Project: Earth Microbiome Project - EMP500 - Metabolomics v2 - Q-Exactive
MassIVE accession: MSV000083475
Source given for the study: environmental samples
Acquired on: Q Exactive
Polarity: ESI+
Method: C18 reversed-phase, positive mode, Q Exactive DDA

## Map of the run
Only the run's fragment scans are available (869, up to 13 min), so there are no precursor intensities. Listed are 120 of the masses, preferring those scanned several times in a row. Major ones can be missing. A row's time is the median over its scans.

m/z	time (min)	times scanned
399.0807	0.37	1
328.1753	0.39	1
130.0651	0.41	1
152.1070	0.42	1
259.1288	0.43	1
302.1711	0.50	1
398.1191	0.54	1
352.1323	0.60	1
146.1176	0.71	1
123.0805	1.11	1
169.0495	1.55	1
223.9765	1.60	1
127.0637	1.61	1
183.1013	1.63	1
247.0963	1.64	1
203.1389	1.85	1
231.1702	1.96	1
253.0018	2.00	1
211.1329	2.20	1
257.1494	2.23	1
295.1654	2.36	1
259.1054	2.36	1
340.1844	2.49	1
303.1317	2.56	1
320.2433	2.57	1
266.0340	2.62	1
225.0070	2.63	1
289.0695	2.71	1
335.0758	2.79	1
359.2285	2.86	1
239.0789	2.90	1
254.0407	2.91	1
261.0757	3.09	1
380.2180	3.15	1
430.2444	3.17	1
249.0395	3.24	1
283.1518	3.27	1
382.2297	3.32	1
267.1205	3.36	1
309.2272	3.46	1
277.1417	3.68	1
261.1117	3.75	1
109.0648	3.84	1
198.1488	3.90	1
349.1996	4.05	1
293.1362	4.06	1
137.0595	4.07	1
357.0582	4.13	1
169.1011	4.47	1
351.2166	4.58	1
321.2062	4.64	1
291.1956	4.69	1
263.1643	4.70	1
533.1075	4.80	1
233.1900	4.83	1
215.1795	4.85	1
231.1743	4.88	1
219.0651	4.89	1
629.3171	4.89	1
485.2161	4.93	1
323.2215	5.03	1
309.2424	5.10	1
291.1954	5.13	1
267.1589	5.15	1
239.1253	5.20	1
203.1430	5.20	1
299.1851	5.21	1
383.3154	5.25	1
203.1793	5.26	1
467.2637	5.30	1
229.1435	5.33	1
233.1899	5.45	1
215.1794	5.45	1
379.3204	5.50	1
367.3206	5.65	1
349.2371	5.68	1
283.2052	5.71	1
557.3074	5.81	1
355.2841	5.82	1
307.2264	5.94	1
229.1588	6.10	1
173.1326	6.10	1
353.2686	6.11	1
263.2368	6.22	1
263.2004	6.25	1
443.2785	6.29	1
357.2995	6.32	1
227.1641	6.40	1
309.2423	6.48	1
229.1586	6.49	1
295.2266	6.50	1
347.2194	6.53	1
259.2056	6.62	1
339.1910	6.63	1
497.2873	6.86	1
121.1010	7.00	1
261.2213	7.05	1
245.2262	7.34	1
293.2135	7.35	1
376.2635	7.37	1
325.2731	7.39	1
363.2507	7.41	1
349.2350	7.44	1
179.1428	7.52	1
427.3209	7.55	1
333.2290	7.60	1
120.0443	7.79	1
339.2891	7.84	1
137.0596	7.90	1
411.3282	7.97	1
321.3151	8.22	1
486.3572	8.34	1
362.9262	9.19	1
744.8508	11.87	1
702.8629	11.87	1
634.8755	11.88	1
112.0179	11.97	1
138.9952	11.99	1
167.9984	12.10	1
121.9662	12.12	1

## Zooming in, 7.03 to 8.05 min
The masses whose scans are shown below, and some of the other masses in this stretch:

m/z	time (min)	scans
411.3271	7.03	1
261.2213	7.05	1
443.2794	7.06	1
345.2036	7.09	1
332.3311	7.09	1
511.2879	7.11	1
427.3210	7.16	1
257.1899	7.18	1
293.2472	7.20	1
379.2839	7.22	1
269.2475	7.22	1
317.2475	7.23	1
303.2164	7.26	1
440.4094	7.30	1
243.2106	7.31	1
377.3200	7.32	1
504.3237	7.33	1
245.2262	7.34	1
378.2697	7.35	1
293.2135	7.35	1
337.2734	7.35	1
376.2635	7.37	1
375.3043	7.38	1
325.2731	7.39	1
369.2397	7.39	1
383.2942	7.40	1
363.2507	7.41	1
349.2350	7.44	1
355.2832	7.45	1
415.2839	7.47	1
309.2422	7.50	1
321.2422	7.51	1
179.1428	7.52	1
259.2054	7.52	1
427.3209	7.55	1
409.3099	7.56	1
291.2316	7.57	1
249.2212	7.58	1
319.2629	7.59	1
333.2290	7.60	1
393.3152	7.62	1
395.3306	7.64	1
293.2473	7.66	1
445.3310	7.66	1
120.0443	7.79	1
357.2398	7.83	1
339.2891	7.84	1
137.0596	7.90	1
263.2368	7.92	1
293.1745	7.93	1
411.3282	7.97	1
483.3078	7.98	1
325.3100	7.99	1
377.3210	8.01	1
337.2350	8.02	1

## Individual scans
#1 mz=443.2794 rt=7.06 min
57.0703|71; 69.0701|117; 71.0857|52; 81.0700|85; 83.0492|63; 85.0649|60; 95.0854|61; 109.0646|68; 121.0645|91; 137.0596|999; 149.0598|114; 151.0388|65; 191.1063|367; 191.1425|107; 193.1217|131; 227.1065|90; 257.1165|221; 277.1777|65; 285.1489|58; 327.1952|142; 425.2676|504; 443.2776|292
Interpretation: Ion formula C27H39O5+; adduct and structure open. Estimated probability 1.00.
Peak assignments: 443.2776 = C27H39O5+ precursor; 425.2676 = C27H37O4+ (loss of H2O); 327.1952 = C21H27O3+; 285.1489 = C18H21O3+; 257.1165 = C16H17O3+; 227.1065 = C15H15O2+; 193.1217 = C12H17O2+; 191.1425 = C13H19O+; 191.1063 = C12H15O2+; 151.0388 = C8H7O3+; 149.0598 = C9H9O2+; 137.0596 = C8H9O2+; 121.0645 = C8H9O+; 109.0646 = C7H9O+; 95.0854 = C7H11+; 85.0649 = C5H9O+; 83.0492 = C5H7O+; 81.0700 = C6H9+; 71.0857 = C5H11+; 69.0701 = C5H9+; 57.0703 = C4H9+

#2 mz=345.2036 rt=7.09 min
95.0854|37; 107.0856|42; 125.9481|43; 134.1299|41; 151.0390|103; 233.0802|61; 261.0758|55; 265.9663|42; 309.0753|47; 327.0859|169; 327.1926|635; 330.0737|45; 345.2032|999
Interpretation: Best ion formula, uncertain: C19H30NaO4+. Estimated probability 0.79.
Peak assignments: 345.2032 = C19H30NaO4+ precursor; 327.1926 = C19H28NaO3+ (loss of H2O); 151.0390 = C8H7O3+; 107.0856 = C8H11+; 95.0854 = C7H11+

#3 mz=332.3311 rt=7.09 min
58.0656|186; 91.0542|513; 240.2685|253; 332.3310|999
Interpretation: [M]+ of C23H42N: Benzyl-dimethyl-tetradecylammonium, CCCCCCCCCCCCCC[N+](C)(C)Cc1ccccc1, or an isomer much like it. Estimated probability 0.97. Likely class: Benzene and substituted derivatives.
Peak assignments: 332.3310 = C23H42N+ precursor; 240.2685 = C16H34N+ (loss of C7H8); 91.0542 = C7H7+; 58.0656 = C3H8N+

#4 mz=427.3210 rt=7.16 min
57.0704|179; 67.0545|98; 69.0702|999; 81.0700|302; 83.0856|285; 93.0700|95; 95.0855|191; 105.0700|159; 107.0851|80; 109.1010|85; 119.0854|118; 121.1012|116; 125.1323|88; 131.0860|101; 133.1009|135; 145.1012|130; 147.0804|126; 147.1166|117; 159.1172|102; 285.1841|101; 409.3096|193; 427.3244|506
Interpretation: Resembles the [M+H]+ spectrum of Ergosterol peroxide (CC(C)C(C)C=CC(C)C1CCC2C1(C)CCC1C23C=CC2(CC(O)CCC12C)OO3, m/z 429.3363); the precursor differs by -H2. Likely C28H42O3, observed as [M+H]+. The link is tentative.
Peak assignments: 427.3244 = C28H43O3+ precursor; 409.3096 = C28H41O2+ (loss of H2O); 159.1172 = C12H15+; 147.1166 = C11H15+; 147.0804 = C10H11O+; 145.1012 = C11H13+; 131.0860 = C10H11+; 119.0854 = C9H11+; 109.1010 = C8H13+; 107.0851 = C8H11+; 105.0700 = C8H9+; 95.0855 = C7H11+; 93.0700 = C7H9+; 83.0856 = C6H11+; 81.0700 = C6H9+; 69.0702 = C5H9+; 67.0545 = C5H7+; 57.0704 = C4H9+

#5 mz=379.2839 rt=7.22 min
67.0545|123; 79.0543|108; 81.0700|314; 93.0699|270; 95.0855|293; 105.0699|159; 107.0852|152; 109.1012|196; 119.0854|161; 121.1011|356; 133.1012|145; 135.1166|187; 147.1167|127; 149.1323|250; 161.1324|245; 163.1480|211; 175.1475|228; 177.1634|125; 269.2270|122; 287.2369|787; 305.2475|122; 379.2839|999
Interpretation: Tentatively the lipid MG 20:4 (C23H38O4, [M+H]+). Estimated probability 0.53.
Peak assignments: 379.2839 = C23H39O4+ precursor; 305.2475 = C20H33O2+ (loss of C3H6O2); 287.2369 = C20H31O+ (loss of C3H8O3); 269.2270 = C20H29+; 177.1634 = C13H21+; 175.1475 = C13H19+; 163.1480 = C12H19+; 161.1324 = C12H17+; 149.1323 = C11H17+; 147.1167 = C11H15+; 135.1166 = C10H15+; 119.0854 = C9H11+; 109.1012 = C8H13+; 107.0852 = C8H11+; 105.0699 = C8H9+; 95.0855 = C7H11+; 93.0699 = C7H9+; 81.0700 = C6H9+; 79.0543 = C6H7+; 67.0545 = C5H7+

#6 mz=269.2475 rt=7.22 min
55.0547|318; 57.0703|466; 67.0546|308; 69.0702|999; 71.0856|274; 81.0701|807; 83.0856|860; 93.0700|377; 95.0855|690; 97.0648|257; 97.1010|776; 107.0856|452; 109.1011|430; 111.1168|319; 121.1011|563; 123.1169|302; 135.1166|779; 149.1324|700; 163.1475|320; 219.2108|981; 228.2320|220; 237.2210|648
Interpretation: Ion formula C17H33O2+; adduct and structure open. Estimated probability 1.00.
Peak assignments: 237.2210 = C16H29O+ (loss of CH4O); 219.2108 = C16H27+; 135.1166 = C10H15+; 123.1169 = C9H15+; 111.1168 = C8H15+; 109.1011 = C8H13+; 107.0856 = C8H11+; 97.1010 = C7H13+; 97.0648 = C6H9O+; 95.0855 = C7H11+; 93.0700 = C7H9+; 83.0856 = C6H11+; 81.0701 = C6H9+; 71.0856 = C5H11+; 69.0702 = C5H9+; 67.0546 = C5H7+; 57.0703 = C4H9+; 55.0547 = C4H7+
Chance of each structure for C17H34O3 [M+H-H2O]+: 0.07 methyl 7-hydroxyhexadecanoate, CCCCCCCCCC(O)CCCCCC(=O)OC; 0.07 methyl 10-hydroxyhexadecanoate, CCCCCCC(O)CCCCCCCCC(=O)OC; 0.06 methyl 8-hydroxyhexadecanoate, CCCCCCCCC(O)CCCCCCC(=O)OC; 0.05 methyl 6-hydroxyhexadecanoate, CCCCCCCCCCC(O)CCCCC(=O)OC; 0.03 methyl 9-hydroxyhexadecanoate, CCCCCCCC(O)CCCCCCCC(=O)OC; 0.72 none of these

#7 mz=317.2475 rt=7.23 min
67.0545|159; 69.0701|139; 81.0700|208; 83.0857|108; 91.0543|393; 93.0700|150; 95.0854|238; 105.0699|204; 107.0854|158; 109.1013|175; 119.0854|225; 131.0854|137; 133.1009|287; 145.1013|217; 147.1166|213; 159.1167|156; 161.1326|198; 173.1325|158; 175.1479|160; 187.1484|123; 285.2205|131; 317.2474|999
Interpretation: Ion formula C21H33O2+; adduct and structure open. Estimated probability 1.00.
Peak assignments: 317.2474 = C21H33O2+ precursor; 285.2205 = C20H29O+ (loss of CH4O); 187.1484 = C14H19+; 175.1479 = C13H19+; 173.1325 = C13H17+; 161.1326 = C12H17+; 159.1167 = C12H15+; 147.1166 = C11H15+; 145.1013 = C11H13+; 131.0854 = C10H11+; 119.0854 = C9H11+; 109.1013 = C8H13+; 107.0854 = C8H11+; 105.0699 = C8H9+; 95.0854 = C7H11+; 93.0700 = C7H9+; 91.0543 = C7H7+; 83.0857 = C6H11+; 81.0700 = C6H9+; 69.0701 = C5H9+; 67.0545 = C5H7+

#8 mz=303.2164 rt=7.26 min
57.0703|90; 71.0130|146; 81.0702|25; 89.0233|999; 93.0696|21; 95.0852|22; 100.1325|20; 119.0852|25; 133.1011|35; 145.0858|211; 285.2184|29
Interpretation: [M+H]+ of C16H30O5; best candidate, uncertain: dibutyl 2-butoxybutanedioate, CCCCOC(=O)CC(OCCCC)C(=O)OCCCC. Estimated probability 0.59.
Peak assignments: 145.0858 = C7H13O3+; 89.0233 = C3H5O3+; 71.0130 = C3H3O2+; 57.0703 = C4H9+
Chance of each structure for C16H30O5 [M+H]+: 0.59 dibutyl 2-butoxybutanedioate, CCCCOC(=O)CC(OCCCC)C(=O)OCCCC; 0.09 bis(2-methylpropyl) 2-(2-methylpropoxy)butanedioate, CC(C)COC(=O)CC(OCC(C)C)C(=O)OCC(C)C; 0.32 none of these

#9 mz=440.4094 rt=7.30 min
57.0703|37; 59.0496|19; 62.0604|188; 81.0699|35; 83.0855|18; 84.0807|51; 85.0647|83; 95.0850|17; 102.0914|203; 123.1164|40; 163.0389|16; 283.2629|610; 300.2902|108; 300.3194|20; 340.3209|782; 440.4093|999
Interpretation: C27H54NO3+; most likely C27H53NO3 as [M+H]+. No structure assigned. Estimated probability 0.98. Likely class: Fatty Acyls.
Peak assignments: 440.4093 = C27H54NO3+ precursor; 340.3209 = C21H42NO2+; 300.2902 = C18H38NO2+; 283.2629 = C18H35O2+; 123.1164 = C9H15+; 102.0914 = C5H12NO+; 85.0647 = C5H9O+; 84.0807 = C5H10N+; 81.0699 = C6H9+; 62.0604 = C2H8NO+; 57.0703 = C4H9+
Chance of each structure for C27H53NO3 [M+H]+: 0.20 CCCCCCCCCCCCCCCC(=O)OCCN1C(C)(C)CC(O)CC1(C)C (in silico); 0.80 none of these

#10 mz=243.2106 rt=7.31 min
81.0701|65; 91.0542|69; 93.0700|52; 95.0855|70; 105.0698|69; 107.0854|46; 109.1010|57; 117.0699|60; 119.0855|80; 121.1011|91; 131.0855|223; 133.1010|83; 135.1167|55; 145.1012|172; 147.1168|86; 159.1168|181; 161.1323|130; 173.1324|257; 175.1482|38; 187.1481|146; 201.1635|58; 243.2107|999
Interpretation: Ion formula C18H27+; adduct and structure open. Estimated probability 1.00.
Peak assignments: 243.2107 = C18H27+ precursor; 201.1635 = C15H21+ (loss of C3H6); 187.1481 = C14H19+ (loss of C4H8); 175.1482 = C13H19+ (loss of C5H8); 173.1324 = C13H17+ (loss of C5H10); 161.1323 = C12H17+ (loss of C6H10); 159.1168 = C12H15+ (loss of C6H12); 147.1168 = C11H15+ (loss of C7H12); 145.1012 = C11H13+ (loss of C7H14); 135.1167 = C10H15+; 131.0855 = C10H11+; 119.0855 = C9H11+; 117.0699 = C9H9+; 109.1010 = C8H13+; 107.0854 = C8H11+; 105.0698 = C8H9+; 95.0855 = C7H11+; 93.0700 = C7H9+; 91.0542 = C7H7+; 81.0701 = C6H9+
Chance of each structure for C18H28O [M+H-H2O]+: 0.04 CCC=CCC=CCC=CC=CC(O)CC=CCC (in silico); 0.03 CCC=CCC=CC=CC(O)CC=CCC=CCC (in silico); 0.03 CCC=CCC=CCC=CCC=CC=CC(O)CC (in silico); 0.90 none of these

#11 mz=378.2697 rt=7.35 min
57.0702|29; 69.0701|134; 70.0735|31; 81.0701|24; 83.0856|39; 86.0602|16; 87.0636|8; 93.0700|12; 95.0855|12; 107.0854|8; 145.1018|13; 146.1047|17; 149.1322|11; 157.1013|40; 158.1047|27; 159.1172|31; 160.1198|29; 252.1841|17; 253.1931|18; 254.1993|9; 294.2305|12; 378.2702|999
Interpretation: By mass alone: 159.1172 C12H15+, 157.1013 C12H13+, 149.1322 C11H17+, 107.0854 C8H11+, 95.0855 C7H11+, 93.0700 C7H9+, 86.0602 C4H8NO+, 83.0856 C6H11+, 81.0701 C6H9+, 69.0701 C5H9+, 57.0702 C4H9+. No confident formula. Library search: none.

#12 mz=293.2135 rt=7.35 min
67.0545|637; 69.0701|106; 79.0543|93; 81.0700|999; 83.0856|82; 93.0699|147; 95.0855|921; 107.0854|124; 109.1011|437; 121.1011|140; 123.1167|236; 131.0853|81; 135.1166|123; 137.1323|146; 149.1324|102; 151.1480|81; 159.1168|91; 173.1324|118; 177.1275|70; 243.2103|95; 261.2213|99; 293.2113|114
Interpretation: By mass alone: 93.0699 C7H9+, 83.0856 C6H11+, 81.0700 C6H9+, 79.0543 C6H7+, 69.0701 C5H9+, 67.0545 C5H7+. No confident formula. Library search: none.

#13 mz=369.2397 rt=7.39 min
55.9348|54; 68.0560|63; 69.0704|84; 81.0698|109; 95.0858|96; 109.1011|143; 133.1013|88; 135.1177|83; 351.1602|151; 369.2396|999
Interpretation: Best ion formula, uncertain: C22H34NaO3+. Estimated probability 0.71.
Peak assignments: 369.2396 = C22H34NaO3+ precursor; 135.1177 = C10H15+; 109.1011 = C8H13+; 95.0858 = C7H11+; 81.0698 = C6H9+; 69.0704 = C5H9+

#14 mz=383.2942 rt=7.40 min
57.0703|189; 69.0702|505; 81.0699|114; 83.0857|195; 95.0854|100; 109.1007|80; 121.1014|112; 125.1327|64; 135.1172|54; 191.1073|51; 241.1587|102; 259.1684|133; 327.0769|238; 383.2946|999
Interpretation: Best ion formula, uncertain: C26H39O2+. Estimated probability 0.83.
Peak assignments: 383.2946 = C26H39O2+ precursor; 259.1684 = C17H23O2+; 241.1587 = C17H21O+; 191.1073 = C12H15O2+; 135.1172 = C10H15+; 125.1327 = C9H17+; 109.1007 = C8H13+; 95.0854 = C7H11+; 83.0857 = C6H11+; 81.0699 = C6H9+; 69.0702 = C5H9+; 57.0703 = C4H9+

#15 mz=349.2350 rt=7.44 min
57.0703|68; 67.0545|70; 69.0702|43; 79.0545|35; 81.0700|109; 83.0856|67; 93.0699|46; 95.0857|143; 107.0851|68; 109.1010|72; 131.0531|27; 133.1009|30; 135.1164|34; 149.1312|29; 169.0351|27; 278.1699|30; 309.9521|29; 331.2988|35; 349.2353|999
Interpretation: C19H34NaO4+; most likely C19H34O4 as [M+Na]+. No structure assigned. Estimated probability 0.70.
Peak assignments: 349.2353 = C19H34NaO4+ precursor; 135.1164 = C10H15+; 109.1010 = C8H13+; 107.0851 = C8H11+; 95.0857 = C7H11+; 93.0699 = C7H9+; 83.0856 = C6H11+; 81.0700 = C6H9+; 79.0545 = C6H7+; 69.0702 = C5H9+; 67.0545 = C5H7+; 57.0703 = C4H9+

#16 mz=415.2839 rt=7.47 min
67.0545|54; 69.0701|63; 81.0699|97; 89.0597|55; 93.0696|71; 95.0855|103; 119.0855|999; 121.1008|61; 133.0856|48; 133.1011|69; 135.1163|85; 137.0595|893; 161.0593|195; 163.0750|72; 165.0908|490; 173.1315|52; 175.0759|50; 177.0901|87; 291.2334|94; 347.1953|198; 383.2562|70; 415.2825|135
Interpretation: Best ion formula, uncertain: C26H39O4+. Estimated probability 0.88.
Peak assignments: 415.2825 = C26H39O4+ precursor; 177.0901 = C11H13O2+; 175.0759 = C11H11O2+; 173.1315 = C13H17+; 165.0908 = C10H13O2+; 163.0750 = C10H11O2+; 161.0593 = C10H9O2+; 137.0595 = C8H9O2+; 135.1163 = C10H15+; 119.0855 = C9H11+; 95.0855 = C7H11+; 93.0696 = C7H9+; 81.0699 = C6H9+; 69.0701 = C5H9+; 67.0545 = C5H7+

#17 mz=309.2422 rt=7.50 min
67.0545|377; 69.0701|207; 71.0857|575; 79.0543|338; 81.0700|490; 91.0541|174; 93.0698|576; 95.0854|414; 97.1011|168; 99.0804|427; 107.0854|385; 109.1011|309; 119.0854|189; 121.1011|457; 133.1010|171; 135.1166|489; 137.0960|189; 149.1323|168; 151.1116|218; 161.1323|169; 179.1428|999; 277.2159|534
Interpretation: Tentatively the lipid FA 18:3;O methyl ester (C19H32O3, [M+H]+). Estimated probability 0.64.
Peak assignments: 277.2159 = C18H29O2+ (loss of CH4O); 179.1428 = C12H19O+; 161.1323 = C12H17+; 151.1116 = C10H15O+; 149.1323 = C11H17+; 137.0960 = C9H13O+; 135.1166 = C10H15+; 119.0854 = C9H11+; 109.1011 = C8H13+; 107.0854 = C8H11+; 99.0804 = C6H11O+; 97.1011 = C7H13+; 95.0854 = C7H11+; 93.0698 = C7H9+; 91.0541 = C7H7+; 81.0700 = C6H9+; 79.0543 = C6H7+; 71.0857 = C5H11+; 69.0701 = C5H9+; 67.0545 = C5H7+

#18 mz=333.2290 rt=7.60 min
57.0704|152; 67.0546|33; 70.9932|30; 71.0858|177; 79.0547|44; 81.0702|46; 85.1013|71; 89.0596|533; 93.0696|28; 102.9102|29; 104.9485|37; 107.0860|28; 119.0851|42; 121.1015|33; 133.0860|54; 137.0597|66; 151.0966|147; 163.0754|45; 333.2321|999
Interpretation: By mass alone: 151.0966 C6H15O4+, 119.0851 C9H11+, 93.0696 C7H9+, 89.0596 C4H9O2+, 85.1013 C6H13+, 81.0702 C6H9+, 71.0858 C5H11+, 67.0546 C5H7+. Possible markers: 89.0596 (polyethylene glycol unit). No confident formula. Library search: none.

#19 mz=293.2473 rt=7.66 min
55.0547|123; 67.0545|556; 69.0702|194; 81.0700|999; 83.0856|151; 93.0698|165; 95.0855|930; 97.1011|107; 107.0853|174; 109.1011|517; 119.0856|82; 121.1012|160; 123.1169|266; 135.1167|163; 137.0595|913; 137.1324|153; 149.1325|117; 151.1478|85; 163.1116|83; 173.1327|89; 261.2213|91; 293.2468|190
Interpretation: Tentatively the lipid FA 18:3 methyl ester (C19H32O2, [M+H]+). Estimated probability 0.58.
Peak assignments: 293.2468 = C19H33O2+ precursor; 261.2213 = C18H29O+ (loss of CH4O); 163.1116 = C11H15O+; 151.1478 = C11H19+; 149.1325 = C11H17+; 137.1324 = C10H17+; 137.0595 = C8H9O2+; 135.1167 = C10H15+; 123.1169 = C9H15+; 119.0856 = C9H11+; 109.1011 = C8H13+; 107.0853 = C8H11+; 97.1011 = C7H13+; 95.0855 = C7H11+; 93.0698 = C7H9+; 83.0856 = C6H11+; 81.0700 = C6H9+; 69.0702 = C5H9+; 67.0545 = C5H7+; 55.0547 = C4H7+

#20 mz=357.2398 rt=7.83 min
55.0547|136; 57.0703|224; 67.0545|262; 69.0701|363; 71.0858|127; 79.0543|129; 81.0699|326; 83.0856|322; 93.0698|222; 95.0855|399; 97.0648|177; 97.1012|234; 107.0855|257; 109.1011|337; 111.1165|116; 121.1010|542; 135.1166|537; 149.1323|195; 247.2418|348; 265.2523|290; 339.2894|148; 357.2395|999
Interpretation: Best ion formula, uncertain: C21H34NaO3+. Another ion of the same compound would help confirm this. Estimated probability 0.77.
Peak assignments: 357.2395 = C21H34NaO3+ precursor; 265.2523 = C18H33O+ (loss of C3HNaO2); 247.2418 = C18H31+; 149.1323 = C11H17+; 135.1166 = C10H15+; 111.1165 = C8H15+; 109.1011 = C8H13+; 107.0855 = C8H11+; 97.1012 = C7H13+; 97.0648 = C6H9O+; 95.0855 = C7H11+; 93.0698 = C7H9+; 83.0856 = C6H11+; 81.0699 = C6H9+; 79.0543 = C6H7+; 71.0858 = C5H11+; 69.0701 = C5H9+; 67.0545 = C5H7+; 57.0703 = C4H9+; 55.0547 = C4H7+

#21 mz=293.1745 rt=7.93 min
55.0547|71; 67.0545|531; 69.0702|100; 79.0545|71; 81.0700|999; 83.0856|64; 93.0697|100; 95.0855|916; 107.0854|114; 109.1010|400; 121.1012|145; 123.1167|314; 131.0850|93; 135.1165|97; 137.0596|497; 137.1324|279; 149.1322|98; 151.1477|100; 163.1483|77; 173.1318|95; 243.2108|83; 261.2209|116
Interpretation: Ranked ion formulas (unconfirmed): C17H25O4+ 0.82. The first would be C17H24O4 as [M+H]+. If C17H25O4+: peaks explained: 173.1318 C13H17+, 163.1483 C12H19+, 151.1477 C11H19+, 149.1322 C11H17+, 137.1324 C10H17+, 137.0596 C8H9O2+, 135.1165 C10H15+, 131.0850 C10H11+, 123.1167 C9H15+, 109.1010 C8H13+, 107.0854 C8H11+, 95.0855 C7H11+, 93.0697 C7H9+, 83.0856 C6H11+, 81.0700 C6H9+, 79.0545 C6H7+, 69.0702 C5H9+, 67.0545 C5H7+, 55.0547 C4H7+. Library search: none.

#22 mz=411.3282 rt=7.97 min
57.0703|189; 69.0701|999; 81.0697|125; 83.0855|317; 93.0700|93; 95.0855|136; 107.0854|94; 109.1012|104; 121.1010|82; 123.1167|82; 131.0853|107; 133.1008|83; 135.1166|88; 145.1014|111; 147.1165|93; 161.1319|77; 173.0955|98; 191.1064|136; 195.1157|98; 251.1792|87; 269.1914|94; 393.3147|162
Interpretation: By mass alone: 173.0955 C12H13O+, 161.1319 C12H17+, 147.1165 C11H15+, 145.1014 C11H13+, 135.1166 C10H15+, 131.0853 C10H11+, 123.1167 C9H15+, 109.1012 C8H13+, 107.0854 C8H11+, 95.0855 C7H11+, 93.0700 C7H9+, 83.0855 C6H11+, 81.0697 C6H9+, 69.0701 C5H9+, 57.0703 C4H9+. No confident formula. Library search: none.

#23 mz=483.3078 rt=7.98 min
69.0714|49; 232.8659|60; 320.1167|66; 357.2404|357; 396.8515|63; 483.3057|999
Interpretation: Best ion formula, uncertain: C28H44NaO5+. Another ion of the same compound would help confirm this. Estimated probability 0.58.
Peak assignments: 483.3057 = C28H44NaO5+ precursor; 357.2404 = C21H34NaO3+

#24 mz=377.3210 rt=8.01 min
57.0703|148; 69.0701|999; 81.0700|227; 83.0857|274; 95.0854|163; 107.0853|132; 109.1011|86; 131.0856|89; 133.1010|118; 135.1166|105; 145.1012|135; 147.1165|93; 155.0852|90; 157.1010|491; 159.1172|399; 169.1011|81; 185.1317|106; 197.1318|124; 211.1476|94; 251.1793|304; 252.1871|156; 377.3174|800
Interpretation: Ranked ion formulas (unconfirmed): C28H41+ 0.61. If C28H41+: fragments: 251.1793 C19H23+, 211.1476 C16H19+, 197.1318 C15H17+, 185.1317 C14H17+, 169.1011 C13H13+, 159.1172 C12H15+, 157.1010 C12H13+, 155.0852 C12H11+, 147.1165 C11H15+, 145.1012 C11H13+, 135.1166 C10H15+, 131.0856 C10H11+, 109.1011 C8H13+, 107.0853 C8H11+, 95.0854 C7H11+, 83.0857 C6H11+, 81.0700 C6H9+, 69.0701 C5H9+, 57.0703 C4H9+. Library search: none.

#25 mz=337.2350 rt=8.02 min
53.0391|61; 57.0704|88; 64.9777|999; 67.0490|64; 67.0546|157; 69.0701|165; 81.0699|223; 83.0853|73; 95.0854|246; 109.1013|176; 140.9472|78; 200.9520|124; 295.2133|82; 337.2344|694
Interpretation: Best ion formula, uncertain: C18H34NaO4+. Another ion of the same compound would help confirm this.

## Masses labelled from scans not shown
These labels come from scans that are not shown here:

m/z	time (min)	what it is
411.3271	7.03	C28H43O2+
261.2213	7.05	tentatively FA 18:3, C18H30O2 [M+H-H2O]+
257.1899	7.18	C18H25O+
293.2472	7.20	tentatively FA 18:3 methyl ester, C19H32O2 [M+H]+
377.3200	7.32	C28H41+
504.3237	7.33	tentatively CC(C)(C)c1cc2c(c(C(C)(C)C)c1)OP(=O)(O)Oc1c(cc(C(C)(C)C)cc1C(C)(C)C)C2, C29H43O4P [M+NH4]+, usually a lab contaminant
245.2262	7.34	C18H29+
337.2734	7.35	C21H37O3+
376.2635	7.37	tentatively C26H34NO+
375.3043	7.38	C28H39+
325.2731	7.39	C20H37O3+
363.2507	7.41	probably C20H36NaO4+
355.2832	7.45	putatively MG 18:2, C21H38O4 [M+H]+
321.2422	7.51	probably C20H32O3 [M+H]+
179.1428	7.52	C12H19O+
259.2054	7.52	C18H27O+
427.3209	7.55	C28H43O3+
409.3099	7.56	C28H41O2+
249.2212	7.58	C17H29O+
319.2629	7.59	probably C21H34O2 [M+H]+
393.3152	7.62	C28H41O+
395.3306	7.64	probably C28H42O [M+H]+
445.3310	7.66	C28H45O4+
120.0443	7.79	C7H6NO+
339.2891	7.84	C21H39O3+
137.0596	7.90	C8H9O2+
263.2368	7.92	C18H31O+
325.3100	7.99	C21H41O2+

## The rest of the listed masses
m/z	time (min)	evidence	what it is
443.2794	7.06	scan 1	C27H39O5+
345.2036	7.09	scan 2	tentatively C19H30NaO4+
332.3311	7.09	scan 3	Benzyl-dimethyl-tetradecylammonium or an isomer, C23H42N [M]+, usually a lab contaminant
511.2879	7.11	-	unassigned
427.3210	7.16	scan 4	probably C28H42O3 [M+H]+
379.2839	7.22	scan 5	tentatively MG 20:4, C23H38O4 [M+H]+
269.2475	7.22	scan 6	C17H33O2+
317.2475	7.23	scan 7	C21H33O2+
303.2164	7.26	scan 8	tentatively dibutyl 2-butoxybutanedioate, C16H30O5 [M+H]+, usually a lab contaminant
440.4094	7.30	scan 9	probably C27H53NO3 [M+H]+
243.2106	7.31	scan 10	C18H27+
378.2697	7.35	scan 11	unassigned
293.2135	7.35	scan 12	unassigned
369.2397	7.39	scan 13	tentatively C22H34NaO3+
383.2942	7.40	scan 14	tentatively C26H39O2+
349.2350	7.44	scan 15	probably C19H34O4 [M+Na]+
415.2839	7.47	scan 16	tentatively C26H39O4+
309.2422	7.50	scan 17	tentatively FA 18:3;O methyl ester, C19H32O3 [M+H]+
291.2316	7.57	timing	probably [M+H-H2O]+ of the molecule that gives 309.2422 (tentatively FA 18:3;O methyl ester)
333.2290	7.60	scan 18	unassigned
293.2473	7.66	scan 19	tentatively FA 18:3 methyl ester, C19H32O2 [M+H]+
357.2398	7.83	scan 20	tentatively C21H34NaO3+
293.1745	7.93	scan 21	unassigned
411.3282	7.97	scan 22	unassigned
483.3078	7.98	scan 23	tentatively C28H44NaO5+
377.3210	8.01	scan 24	unassigned
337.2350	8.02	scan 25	tentatively C18H34NaO4+

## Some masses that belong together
- At 7.50 min, 2 masses probably come from one molecule, tentatively FA 18:3;O methyl ester (C19H32O3): 309.2422 [M+H]+ and 291.2316 [M+H-H2O]+.